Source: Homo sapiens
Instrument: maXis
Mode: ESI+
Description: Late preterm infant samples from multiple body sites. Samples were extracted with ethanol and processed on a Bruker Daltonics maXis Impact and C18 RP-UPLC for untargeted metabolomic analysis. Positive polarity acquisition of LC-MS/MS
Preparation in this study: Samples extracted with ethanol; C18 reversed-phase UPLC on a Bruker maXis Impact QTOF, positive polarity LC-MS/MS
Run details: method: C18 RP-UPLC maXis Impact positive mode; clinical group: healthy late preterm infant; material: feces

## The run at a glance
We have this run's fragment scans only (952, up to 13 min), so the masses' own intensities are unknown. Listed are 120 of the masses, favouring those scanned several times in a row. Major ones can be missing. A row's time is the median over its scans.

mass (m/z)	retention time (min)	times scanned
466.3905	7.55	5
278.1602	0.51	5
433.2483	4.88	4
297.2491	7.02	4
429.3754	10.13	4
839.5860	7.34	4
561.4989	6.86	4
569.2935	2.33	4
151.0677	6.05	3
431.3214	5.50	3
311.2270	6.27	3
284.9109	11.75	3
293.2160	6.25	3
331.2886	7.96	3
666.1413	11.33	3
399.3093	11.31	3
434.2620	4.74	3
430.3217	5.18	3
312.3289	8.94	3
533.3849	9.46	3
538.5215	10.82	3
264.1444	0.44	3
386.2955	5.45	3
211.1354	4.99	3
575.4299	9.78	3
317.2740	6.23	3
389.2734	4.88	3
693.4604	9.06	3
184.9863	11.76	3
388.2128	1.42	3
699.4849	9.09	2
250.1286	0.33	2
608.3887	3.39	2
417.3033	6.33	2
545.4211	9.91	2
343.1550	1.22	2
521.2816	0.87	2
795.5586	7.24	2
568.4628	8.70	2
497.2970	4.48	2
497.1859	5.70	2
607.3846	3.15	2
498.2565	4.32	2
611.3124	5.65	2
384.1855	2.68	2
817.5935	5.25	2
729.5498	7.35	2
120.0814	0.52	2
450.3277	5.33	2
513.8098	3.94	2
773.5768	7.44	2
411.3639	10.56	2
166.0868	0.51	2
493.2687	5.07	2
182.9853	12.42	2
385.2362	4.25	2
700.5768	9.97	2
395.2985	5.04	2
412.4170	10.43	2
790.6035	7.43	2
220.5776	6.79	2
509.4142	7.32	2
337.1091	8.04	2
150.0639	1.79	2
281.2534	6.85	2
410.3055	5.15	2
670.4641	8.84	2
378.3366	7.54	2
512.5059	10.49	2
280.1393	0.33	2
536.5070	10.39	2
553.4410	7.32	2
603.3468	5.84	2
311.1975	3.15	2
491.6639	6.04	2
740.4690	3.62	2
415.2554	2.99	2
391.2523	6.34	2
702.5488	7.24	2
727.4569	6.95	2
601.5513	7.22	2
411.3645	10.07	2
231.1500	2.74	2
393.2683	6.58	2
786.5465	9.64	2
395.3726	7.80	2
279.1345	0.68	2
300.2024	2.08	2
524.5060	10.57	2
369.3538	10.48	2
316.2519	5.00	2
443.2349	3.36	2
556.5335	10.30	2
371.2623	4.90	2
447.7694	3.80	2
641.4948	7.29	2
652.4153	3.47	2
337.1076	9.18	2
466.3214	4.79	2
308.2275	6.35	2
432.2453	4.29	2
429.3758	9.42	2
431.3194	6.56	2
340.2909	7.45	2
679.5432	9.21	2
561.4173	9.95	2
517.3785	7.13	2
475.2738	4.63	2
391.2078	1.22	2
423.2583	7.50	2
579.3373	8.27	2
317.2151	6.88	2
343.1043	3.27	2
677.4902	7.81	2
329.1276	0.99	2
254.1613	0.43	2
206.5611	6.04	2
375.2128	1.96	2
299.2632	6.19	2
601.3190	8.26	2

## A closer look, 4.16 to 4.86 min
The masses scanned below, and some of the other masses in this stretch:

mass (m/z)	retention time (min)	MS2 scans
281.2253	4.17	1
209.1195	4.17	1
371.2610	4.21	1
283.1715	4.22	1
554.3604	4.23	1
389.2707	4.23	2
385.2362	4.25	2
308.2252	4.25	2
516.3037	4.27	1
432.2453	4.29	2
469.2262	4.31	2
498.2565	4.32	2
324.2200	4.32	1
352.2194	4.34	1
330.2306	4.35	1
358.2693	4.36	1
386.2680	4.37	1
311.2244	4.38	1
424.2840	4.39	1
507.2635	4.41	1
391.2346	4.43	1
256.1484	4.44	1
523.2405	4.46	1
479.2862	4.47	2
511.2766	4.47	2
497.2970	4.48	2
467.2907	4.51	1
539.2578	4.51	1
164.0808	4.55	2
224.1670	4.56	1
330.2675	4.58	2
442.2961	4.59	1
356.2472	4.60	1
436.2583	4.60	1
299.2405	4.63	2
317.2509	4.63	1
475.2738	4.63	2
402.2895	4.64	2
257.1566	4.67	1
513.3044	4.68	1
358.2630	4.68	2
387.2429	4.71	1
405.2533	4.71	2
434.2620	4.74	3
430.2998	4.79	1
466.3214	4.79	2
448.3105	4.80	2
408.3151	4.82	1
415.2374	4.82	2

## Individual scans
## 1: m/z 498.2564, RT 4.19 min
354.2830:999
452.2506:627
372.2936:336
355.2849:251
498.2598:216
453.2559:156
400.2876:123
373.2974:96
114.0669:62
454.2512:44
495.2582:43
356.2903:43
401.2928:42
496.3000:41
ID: Tentative composition C21H40NO12+. The call may need more than this one scan.

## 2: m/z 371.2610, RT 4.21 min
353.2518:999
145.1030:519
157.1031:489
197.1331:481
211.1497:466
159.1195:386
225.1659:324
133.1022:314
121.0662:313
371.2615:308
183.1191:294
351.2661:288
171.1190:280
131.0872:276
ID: Level 3: related to the [M+H-H2O]+ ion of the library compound, CC(C=CC(=O)O)C1CCC2C3C(O)CC4CC(O)CCC4(C)C3CCC12C, with -H2 (-2.0157 Da). That gives C24H35O3+. The scaffold is a hypothesis.
Annotated peaks:
371.2615 C24H35O3+ (precursor)
353.2518 C24H33O2+ (H2O lost)
225.1659 C17H21+
211.1497 C16H19+
197.1331 C15H17+
183.1191 C14H15+
171.1190 C13H15+
157.1031 C12H13+
145.1030 C11H13+
133.1022 C10H13+
131.0872 C10H11+

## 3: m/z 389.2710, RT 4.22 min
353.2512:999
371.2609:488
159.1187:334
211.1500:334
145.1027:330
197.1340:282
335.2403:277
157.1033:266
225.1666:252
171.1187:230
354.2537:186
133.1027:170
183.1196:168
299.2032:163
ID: Putatively 3alpha,6beta,7beta,12alpha-Tetrahydroxy-5beta-cholan-24-oic Acid (C24H40O6, [M+H-2H2O]+): CC(CCC(=O)O)C1CCC2C3C(O)C(O)C4CC(O)CCC4(C)C3CC(O)C12C Could also be 1beta-Hydroxycholic acid (CC(CCC(=O)O)C1CCC2C3C(O)CC4CC(O)CC(O)C4(C)C3CC(O)C12C).
Annotated peaks:
371.2609 C24H35O3+ (H2O lost)
353.2512 C24H33O2+ (2 H2O lost)
335.2403 C24H31O+ (3 H2O lost)
225.1666 C17H21+
211.1500 C16H19+
197.1340 C15H17+
171.1187 C13H15+
159.1187 C12H15+
157.1033 C12H13+
145.1027 C11H13+
133.1027 C10H13+

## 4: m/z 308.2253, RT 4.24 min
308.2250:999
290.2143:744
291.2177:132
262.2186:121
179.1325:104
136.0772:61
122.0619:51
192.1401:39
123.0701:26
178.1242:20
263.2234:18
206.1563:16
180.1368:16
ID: Likely formula C18H29NO3 ([M+H]+, ion C18H30NO3+). Class: Pyridines and derivatives.
Annotated peaks:
308.2250 C18H30NO3+ (precursor)
290.2143 C18H28NO2+ (H2O lost)
262.2186 C17H28NO+ (CH2O2 lost)
192.1401 C12H18NO+
179.1325 C11H17NO+•
136.0772 C8H10NO+
122.0619 C7H8NO+

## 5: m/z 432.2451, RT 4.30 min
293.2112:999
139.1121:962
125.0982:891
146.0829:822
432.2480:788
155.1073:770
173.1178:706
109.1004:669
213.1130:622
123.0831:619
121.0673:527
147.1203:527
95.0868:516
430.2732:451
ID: By mass alone: 146.0829 C6H12NO3+, 95.0868 C7H11+. No confident formula. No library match.

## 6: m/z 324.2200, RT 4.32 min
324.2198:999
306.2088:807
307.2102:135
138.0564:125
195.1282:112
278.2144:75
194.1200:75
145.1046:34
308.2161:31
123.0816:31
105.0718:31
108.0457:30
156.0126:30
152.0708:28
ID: Likely formula C18H29NO4 ([M+H]+, ion C18H30NO4+).
Annotated peaks:
324.2198 C18H30NO4+ (precursor)
306.2088 C18H28NO3+ (H2O lost)
278.2144 C17H28NO2+ (CH2O2 lost)
195.1282 C11H17NO2+•
194.1200 C11H16NO2+
138.0564 C7H8NO2+

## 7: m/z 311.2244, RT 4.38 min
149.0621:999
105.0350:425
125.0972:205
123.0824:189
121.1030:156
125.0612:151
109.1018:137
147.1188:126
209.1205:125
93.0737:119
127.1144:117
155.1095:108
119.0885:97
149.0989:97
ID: Tentative composition C18H31O4+.

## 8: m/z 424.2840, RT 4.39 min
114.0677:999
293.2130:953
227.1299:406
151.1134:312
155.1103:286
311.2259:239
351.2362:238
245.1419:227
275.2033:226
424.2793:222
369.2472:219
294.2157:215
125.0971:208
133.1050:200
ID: By mass alone: 151.1134 C10H15O+. Tentative formulas, best first: C20H43NO6P+, score 0.35. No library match.

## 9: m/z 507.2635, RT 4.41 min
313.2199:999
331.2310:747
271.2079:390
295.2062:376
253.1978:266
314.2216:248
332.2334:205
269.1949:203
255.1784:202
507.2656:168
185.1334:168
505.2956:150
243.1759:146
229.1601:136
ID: Likely formula C27H38O9 ([M+H]+, ion C27H39O9+). Class: Steroids and steroid derivatives.
Chance of each structure for C27H38O9 [M+H]+:
11-Hydroxyprogesterone 11-glucuronide, CC(=O)C1CCC2C3CCC4=CC(=O)CCC4(C)C3C(OC3OC(C(=O)O)C(O)C(O)C3O)CC12C, p=47%
CC(=O)C1(OC2OC(C(=O)O)C(O)C(O)C2O)CCC2C3CCC4=CC(=O)CCC4(C)C3CCC21C (in silico), p=3%
something else, p=50%
Annotated peaks:
507.2656 C27H39O9+ (precursor)
331.2310 C21H31O3+
313.2199 C21H29O2+
295.2062 C21H27O+
271.2079 C19H27O+
253.1978 C19H25+
243.1759 C17H23O+
229.1601 C16H21O+
185.1334 C14H17+

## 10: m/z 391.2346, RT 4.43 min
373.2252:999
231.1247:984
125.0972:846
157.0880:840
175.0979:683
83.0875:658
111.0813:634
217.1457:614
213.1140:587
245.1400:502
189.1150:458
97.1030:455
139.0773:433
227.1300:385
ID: Tentative composition C19H35O8+.
Annotated peaks:
373.2252 C19H33O7+ (H2O lost)
245.1400 C12H21O5+
231.1247 C11H19O5+
227.1300 C12H19O4+
217.1457 C11H21O4+
213.1140 C11H17O4+
175.0979 C8H15O4+
157.0880 C8H13O3+
139.0773 C8H11O2+
125.0972 C8H13O+
111.0813 C7H11O+
97.1030 C7H13+

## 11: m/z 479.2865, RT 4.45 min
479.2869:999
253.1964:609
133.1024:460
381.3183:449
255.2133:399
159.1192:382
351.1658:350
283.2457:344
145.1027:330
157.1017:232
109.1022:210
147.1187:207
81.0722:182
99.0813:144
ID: Tentative composition C27H43O5S+.
Annotated peaks:
479.2869 C27H43O5S+ (precursor)
381.3183 C27H41O+ (H2O4S lost)
351.1658 C19H27O4S+
255.2133 C19H27+
253.1964 C19H25+
157.1017 C12H13+
147.1187 C11H15+
145.1027 C11H13+
133.1024 C10H13+
109.1022 C8H13+
99.0813 C6H11O+

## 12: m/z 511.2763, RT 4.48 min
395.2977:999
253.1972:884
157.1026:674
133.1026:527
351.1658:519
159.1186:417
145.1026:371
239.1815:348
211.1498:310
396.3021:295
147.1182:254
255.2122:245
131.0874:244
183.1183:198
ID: Likely formula C27H42O7S ([M+H]+, ion C27H43O7S+). Class: Steroids and steroid derivatives.
Annotated peaks:
351.1658 C19H27O4S+
255.2122 C19H27+
253.1972 C19H25+
239.1815 C18H23+
211.1498 C16H19+
183.1183 C14H15+
159.1186 C12H15+
157.1026 C12H13+
147.1182 C11H15+
145.1026 C11H13+
133.1026 C10H13+
131.0874 C10H11+

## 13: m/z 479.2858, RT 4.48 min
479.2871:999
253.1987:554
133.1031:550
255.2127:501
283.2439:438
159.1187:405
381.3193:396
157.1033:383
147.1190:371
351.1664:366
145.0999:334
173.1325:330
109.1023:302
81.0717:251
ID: Composition C27H43O5S+; not identified further. This ion alone may not settle the call.
Annotated peaks:
479.2871 C27H43O5S+ (precursor)
381.3193 C27H41O+ (H2O4S lost)
351.1664 C19H27O4S+
283.2439 C21H31+
255.2127 C19H27+
173.1325 C13H17+
159.1187 C12H15+
157.1033 C12H13+
147.1190 C11H15+
133.1031 C10H13+
109.1023 C8H13+

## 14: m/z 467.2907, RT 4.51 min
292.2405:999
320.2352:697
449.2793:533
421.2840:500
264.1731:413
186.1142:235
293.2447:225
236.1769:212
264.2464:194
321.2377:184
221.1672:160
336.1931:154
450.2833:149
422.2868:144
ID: Tentative composition C23H39N4O6+.
Annotated peaks:
449.2793 C23H37N4O5+ (H2O lost)
421.2840 C22H37N4O4+ (CH2O2 lost)
336.1931 C17H26N3O4+
320.2352 C18H30N3O2+
292.2405 C17H30N3O+
264.2464 C16H30N3+
264.1731 C14H22N3O2+
236.1769 C13H22N3O+
221.1672 C13H21N2O+
186.1142 C9H16NO3+

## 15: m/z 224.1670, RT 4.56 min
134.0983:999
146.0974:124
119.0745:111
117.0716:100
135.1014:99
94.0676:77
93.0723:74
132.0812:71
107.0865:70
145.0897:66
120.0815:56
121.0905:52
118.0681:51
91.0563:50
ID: Tentative composition C13H22NO2+. This scan alone may not settle the call.
Annotated peaks:
146.0974 C10H12N+
134.0983 C9H12N+ (C4H10O2 lost)
120.0815 C8H10N+
119.0745 C8H9N+•
117.0716 C9H9+
107.0865 C8H11+

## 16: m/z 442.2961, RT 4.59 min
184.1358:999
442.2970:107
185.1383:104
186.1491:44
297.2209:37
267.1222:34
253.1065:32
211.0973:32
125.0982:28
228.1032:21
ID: Tentative composition C22H40N3O6+.
Annotated peaks:
442.2970 C22H40N3O6+ (precursor)
186.1491 C10H20NO2+
184.1358 C10H18NO2+

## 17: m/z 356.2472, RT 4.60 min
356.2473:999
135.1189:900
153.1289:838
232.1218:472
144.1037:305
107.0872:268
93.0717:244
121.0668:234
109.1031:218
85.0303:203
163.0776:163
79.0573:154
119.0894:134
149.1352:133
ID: Likely formula C19H33NO5 ([M+H]+, ion C19H34NO5+).
Annotated peaks:
356.2473 C19H34NO5+ (precursor)
163.0776 C10H11O2+
153.1289 C10H17O+
144.1037 C7H14NO2+
135.1189 C10H15+
121.0668 C8H9O+
109.1031 C8H13+
107.0872 C8H11+

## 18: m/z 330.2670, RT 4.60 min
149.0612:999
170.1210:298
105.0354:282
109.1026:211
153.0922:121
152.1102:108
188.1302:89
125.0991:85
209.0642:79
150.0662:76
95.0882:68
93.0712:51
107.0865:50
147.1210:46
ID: Tentative composition C18H36NO4+.
Annotated peaks:
188.1302 C9H18NO3+
153.0922 C9H13O2+
149.0612 C9H9O2+
109.1026 C8H13+
107.0865 C8H11+
105.0354 C7H5O+
93.0712 C7H9+

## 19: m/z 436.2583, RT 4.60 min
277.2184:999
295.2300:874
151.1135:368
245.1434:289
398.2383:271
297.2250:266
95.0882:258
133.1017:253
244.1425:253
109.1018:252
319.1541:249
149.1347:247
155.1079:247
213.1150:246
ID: Tentative composition C20H38NO9+. This scan alone may not settle the call.
Annotated peaks:
319.1541 C18H23O5+
295.2300 C18H31O3+
277.2184 C18H29O2+
213.1150 C11H17O4+
155.1079 C9H15O2+
151.1135 C10H15O+
149.1347 C11H17+
133.1017 C10H13+
109.1018 C8H13+

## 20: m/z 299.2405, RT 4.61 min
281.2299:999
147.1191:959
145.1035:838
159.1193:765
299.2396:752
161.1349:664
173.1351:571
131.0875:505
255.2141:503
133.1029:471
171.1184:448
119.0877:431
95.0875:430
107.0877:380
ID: Composition C21H31O+; not identified further. Class: Steroids and steroid derivatives.
Chance of each structure:
CC(=O)C1(O)CCC2C3CCC4CC(O)CCC4(C)C3CCC21C as [M+H-2H2O]+, p=27%
5beta-pregnan-3,20-dione, CC(=O)C1CCC2C3CCC4CC(=O)CCC4(C)C3CCC12C as [M+H-H2O]+, p=14%
something else, p=59%
Annotated peaks:
299.2396 C21H31O+ (precursor)
281.2299 C21H29+ (H2O lost)
255.2141 C19H27+ (C2H4O lost)
171.1184 C13H15+
133.1029 C10H13+
131.0875 C10H11+

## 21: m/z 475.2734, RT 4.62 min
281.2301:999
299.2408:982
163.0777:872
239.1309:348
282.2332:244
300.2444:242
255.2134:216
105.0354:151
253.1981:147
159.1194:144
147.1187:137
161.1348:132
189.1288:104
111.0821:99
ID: Tentative composition C27H39O7+. Class: Steroids and steroid derivatives.
Annotated peaks:
299.2408 C21H31O+
281.2301 C21H29+
255.2134 C19H27+
253.1981 C19H25+
239.1309 C13H19O4+
189.1288 C13H17O+
163.0777 C10H11O2+
161.1348 C12H17+
147.1187 C11H15+
111.0821 C7H11O+
105.0354 C7H5O+

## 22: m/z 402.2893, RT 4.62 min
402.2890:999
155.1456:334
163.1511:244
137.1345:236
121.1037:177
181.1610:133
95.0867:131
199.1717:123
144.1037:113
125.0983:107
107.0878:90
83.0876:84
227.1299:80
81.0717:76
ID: Tentative composition C21H40NO6+. This scan alone may not settle the call.

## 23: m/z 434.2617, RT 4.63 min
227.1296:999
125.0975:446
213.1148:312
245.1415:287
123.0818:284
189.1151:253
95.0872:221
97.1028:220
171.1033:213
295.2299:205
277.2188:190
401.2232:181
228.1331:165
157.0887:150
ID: Tentative composition C21H40NO6S+. This scan alone may not settle the call.
Annotated peaks:
401.2232 C20H35NO5S+•
295.2299 C18H31O3+
277.2188 C18H29O2+
245.1415 C12H21O5+
227.1296 C12H19O4+
213.1148 C11H17O4+
189.1151 C12H15NO+•
171.1033 C9H15O3+
157.0887 C11H11N+•
125.0975 C8H13O+
123.0818 C8H11O+
97.1028 C7H13+
95.0872 C7H11+

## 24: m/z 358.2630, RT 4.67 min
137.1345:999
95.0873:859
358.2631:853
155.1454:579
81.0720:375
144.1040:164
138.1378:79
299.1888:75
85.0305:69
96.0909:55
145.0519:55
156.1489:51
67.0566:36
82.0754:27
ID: Tentative composition C19H36NO5+. This scan alone may not settle the call.
Annotated peaks:
358.2631 C19H36NO5+ (precursor)
299.1888 C16H27O5+ (C3H9N lost)
144.1040 C7H14NO2+
137.1345 C10H17+
95.0873 C7H11+

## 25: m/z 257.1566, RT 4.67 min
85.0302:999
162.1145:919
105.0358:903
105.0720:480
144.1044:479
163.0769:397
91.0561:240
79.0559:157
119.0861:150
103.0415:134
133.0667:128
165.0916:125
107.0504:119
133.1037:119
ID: Composition C17H21O2+; not identified further. This scan alone may not settle the call. Some main peaks are unassigned, so the spectrum may be mixed.

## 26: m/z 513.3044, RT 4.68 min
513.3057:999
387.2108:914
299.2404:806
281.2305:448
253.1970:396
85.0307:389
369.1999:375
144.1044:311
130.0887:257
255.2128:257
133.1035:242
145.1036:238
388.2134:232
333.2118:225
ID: No confident formula. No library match.

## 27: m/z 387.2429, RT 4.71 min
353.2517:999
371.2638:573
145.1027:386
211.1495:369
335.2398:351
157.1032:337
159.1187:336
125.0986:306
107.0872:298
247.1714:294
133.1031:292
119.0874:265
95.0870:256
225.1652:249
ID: By mass alone: 159.1187 C12H15+, 157.1032 C12H13+, 145.1027 C11H13+, 133.1031 C10H13+, 119.0874 C9H11+, 107.0872 C8H11+, 95.0870 C7H11+. No confident formula. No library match.

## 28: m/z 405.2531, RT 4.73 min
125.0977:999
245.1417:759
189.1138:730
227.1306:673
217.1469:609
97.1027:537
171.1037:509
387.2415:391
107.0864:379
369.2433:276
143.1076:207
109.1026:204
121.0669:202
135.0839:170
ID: Tentative composition C20H37O8+.
Annotated peaks:
387.2415 C20H35O7+ (H2O lost)
245.1417 C12H21O5+
227.1306 C12H19O4+
189.1138 C9H17O4+
171.1037 C9H15O3+
143.1076 C8H15O2+
125.0977 C8H13O+
109.1026 C8H13+
107.0864 C8H11+
97.1027 C7H13+

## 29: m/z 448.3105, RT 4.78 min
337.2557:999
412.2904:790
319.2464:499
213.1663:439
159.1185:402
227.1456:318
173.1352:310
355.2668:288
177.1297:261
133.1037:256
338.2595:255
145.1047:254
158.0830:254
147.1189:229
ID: Tentatively glycocholic acid, CC(CCC(=O)NCC(=O)O)C1CCC2C3C(O)CC4CC(O)CCC4(C)C3CC(O)C12C (C26H43NO6, [M+H-H2O]+). Class: Steroids and steroid derivatives.
Chance of each structure for C26H43NO6 [M+H-H2O]+:
glycocholic acid, CC(CCC(=O)NCC(=O)O)C1CCC2C3C(O)CC4CC(O)CCC4(C)C3CC(O)C12C, p=53%
CC(CCC(=O)NCC(=O)O)C1CCC2C3(O)CCC4CC(O)CCC4(C)C3CC(O)C12C, p=3%
something else, p=44%
Annotated peaks:
412.2904 C26H38NO3+ (2 H2O lost)
355.2668 C24H35O2+ (C2H7NO3 lost)
337.2557 C24H33O+
319.2464 C24H31+
227.1456 C16H19O+
213.1663 C16H21+
177.1297 C12H17O+
159.1185 C12H15+
158.0830 C7H12NO3+
147.1189 C11H15+

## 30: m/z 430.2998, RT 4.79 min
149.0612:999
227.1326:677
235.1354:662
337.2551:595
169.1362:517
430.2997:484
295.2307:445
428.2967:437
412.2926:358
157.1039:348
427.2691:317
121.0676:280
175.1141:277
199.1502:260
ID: Appears at about the same time as scan 29, and the two masses fit one molecule, C26H43NO6, as [M+H-H2O]+ there and [M+H-2H2O]+ here. Likely glycocholic acid, CC(CCC(=O)NCC(=O)O)C1CCC2C3C(O)CC4CC(O)CCC4(C)C3CC(O)C12C or a close isomer (C26H43NO6, [M+H-2H2O]+).
Chance of each structure:
glycocholic acid, CC(CCC(=O)NCC(=O)O)C1CCC2C3C(O)CC4CC(O)CCC4(C)C3CC(O)C12C as [M+H-2H2O]+, p=32%
CC(CCC(=O)NCC(=O)O)C1CCC2C3C(O)C=C4CC(O)CCC4(C)C3CCC12C as [M+H-H2O]+, p=7%
glycohyocholic acid, CC(CCC(=O)NCC(=O)O)C1CCC2C3C(O)C(O)C4CC(O)CCC4(C)C3CCC12C as [M+H-2H2O]+, p=4%
CC(CCC(=O)NCC(=O)O)C1CCC2C3C=CC4CC(O)CCC4(C)C3CC(O)C12C as [M+H-H2O]+ (in silico), p=3%
something else, p=54%
Annotated peaks:
337.2551 C24H33O+ (C2H7NO3 lost)
295.2307 C18H31O3+
235.1354 C14H19O3+
227.1326 C15H17NO+•
199.1502 C15H19+
175.1141 C12H15O+
149.0612 C9H9O2+

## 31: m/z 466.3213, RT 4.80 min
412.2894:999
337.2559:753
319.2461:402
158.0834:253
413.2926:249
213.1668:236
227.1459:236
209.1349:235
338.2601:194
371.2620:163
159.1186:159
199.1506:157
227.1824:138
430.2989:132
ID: Elutes with scan 30, and the two masses fit one molecule, C26H43NO6, as [M+H-2H2O]+ there and [M+H]+ here. Likely glycocholic acid, CC(CCC(=O)NCC(=O)O)C1CCC2C3C(O)CC4CC(O)CCC4(C)C3CC(O)C12C or a close isomer (C26H43NO6, [M+H]+). Class: Steroids and steroid derivatives. This scan alone may not settle the call.
Chance of each structure for C26H43NO6 [M+H]+:
glycocholic acid, CC(CCC(=O)NCC(=O)O)C1CCC2C3C(O)CC4CC(O)CCC4(C)C3CC(O)C12C, p=18%
CC(CCC(=O)NCC(=O)O)C1CCC2C3(O)CCC4CC(O)CCC4(C)C3CC(O)C12C, p=6%
glycohyocholic acid, CC(CCC(=O)NCC(=O)O)C1CCC2C3C(O)C(O)C4CC(O)CCC4(C)C3CCC12C, p=5%
CC(CCC(=O)NCC(=O)O)C1CCC2C3CC(O)C4C(O)CCCC4(C)C3CC(O)C12C, p=3%
something else, p=68%
Annotated peaks:
430.2989 C26H40NO4+ (2 H2O lost)
412.2894 C26H38NO3+ (3 H2O lost)
371.2620 C24H35O3+
337.2559 C24H33O+
319.2461 C24H31+
227.1824 C17H23+
227.1459 C16H19O+
213.1668 C16H21+
209.1349 C16H17+
199.1506 C15H19+
159.1186 C12H15+
158.0834 C7H12NO3+

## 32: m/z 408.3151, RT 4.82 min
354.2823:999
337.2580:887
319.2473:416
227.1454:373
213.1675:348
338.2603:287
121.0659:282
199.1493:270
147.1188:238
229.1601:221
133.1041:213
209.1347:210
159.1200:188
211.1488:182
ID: Losses from the precursor: 3 H2O to 354.2823. By mass alone: 147.1188 C11H15+. No confident formula. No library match.

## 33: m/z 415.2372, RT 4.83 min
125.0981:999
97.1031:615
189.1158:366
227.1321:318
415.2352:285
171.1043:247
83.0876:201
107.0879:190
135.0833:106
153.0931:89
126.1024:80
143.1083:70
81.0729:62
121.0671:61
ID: Tentative composition C21H35O8+. This scan alone may not settle the call. Some main peaks are unassigned, so the spectrum may be mixed.

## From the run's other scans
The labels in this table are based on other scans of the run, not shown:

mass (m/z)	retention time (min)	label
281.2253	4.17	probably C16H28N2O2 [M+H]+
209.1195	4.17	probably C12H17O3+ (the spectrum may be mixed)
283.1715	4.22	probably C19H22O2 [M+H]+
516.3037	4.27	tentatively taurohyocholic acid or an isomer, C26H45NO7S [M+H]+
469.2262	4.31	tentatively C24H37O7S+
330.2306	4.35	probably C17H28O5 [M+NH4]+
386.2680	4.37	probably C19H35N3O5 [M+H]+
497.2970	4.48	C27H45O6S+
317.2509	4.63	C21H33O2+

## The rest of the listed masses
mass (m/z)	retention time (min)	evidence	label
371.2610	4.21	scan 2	C24H35O3+
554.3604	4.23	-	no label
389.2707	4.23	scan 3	putatively 3alpha,6beta,7beta,12alpha-Tetrahydroxy-5beta-cholan-24-oic Acid or an isomer, C24H40O6 [M+H-2H2O]+
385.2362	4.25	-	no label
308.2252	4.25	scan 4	probably C18H29NO3 [M+H]+
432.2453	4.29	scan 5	no label
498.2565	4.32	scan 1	tentatively C21H40NO12+
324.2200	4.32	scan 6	probably C18H29NO4 [M+H]+
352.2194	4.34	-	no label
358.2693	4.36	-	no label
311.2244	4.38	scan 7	tentatively C18H31O4+
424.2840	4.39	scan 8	no label
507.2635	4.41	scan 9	probably C27H38O9 [M+H]+
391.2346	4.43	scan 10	tentatively C19H35O8+
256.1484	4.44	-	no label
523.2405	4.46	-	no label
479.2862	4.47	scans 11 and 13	tentatively C27H43O5S+
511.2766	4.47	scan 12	probably C27H42O7S [M+H]+
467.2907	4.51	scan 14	tentatively C23H39N4O6+
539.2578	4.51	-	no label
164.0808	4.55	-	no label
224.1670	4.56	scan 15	tentatively C13H22NO2+
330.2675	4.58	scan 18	tentatively C18H36NO4+
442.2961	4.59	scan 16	tentatively C22H40N3O6+
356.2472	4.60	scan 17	probably C19H33NO5 [M+H]+
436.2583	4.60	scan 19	tentatively C20H38NO9+
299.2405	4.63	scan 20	C21H31O+
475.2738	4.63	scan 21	tentatively C27H39O7+
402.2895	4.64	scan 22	tentatively C21H40NO6+
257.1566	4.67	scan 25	probably C17H21O2+ (the spectrum may be mixed)
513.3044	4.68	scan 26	no label
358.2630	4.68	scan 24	tentatively C19H36NO5+
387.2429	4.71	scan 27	no label
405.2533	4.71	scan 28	tentatively C20H37O8+
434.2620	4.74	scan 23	tentatively C21H40NO6S+
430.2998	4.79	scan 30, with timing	probably [M+H-2H2O]+ of the molecule that gives 466.3214 (likely glycocholic acid or an isomer)
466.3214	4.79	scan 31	likely glycocholic acid or an isomer, C26H43NO6 [M+H]+
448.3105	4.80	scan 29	tentatively glycocholic acid, C26H43NO6 [M+H-H2O]+
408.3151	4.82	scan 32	no label
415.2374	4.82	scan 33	tentatively C21H35O8+ (the spectrum may be mixed)

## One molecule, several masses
- At 4.79 min, 2 masses probably come from one molecule, likely glycocholic acid or an isomer (C26H43NO6): 466.3214 [M+H]+ and 430.2998 [M+H-2H2O]+.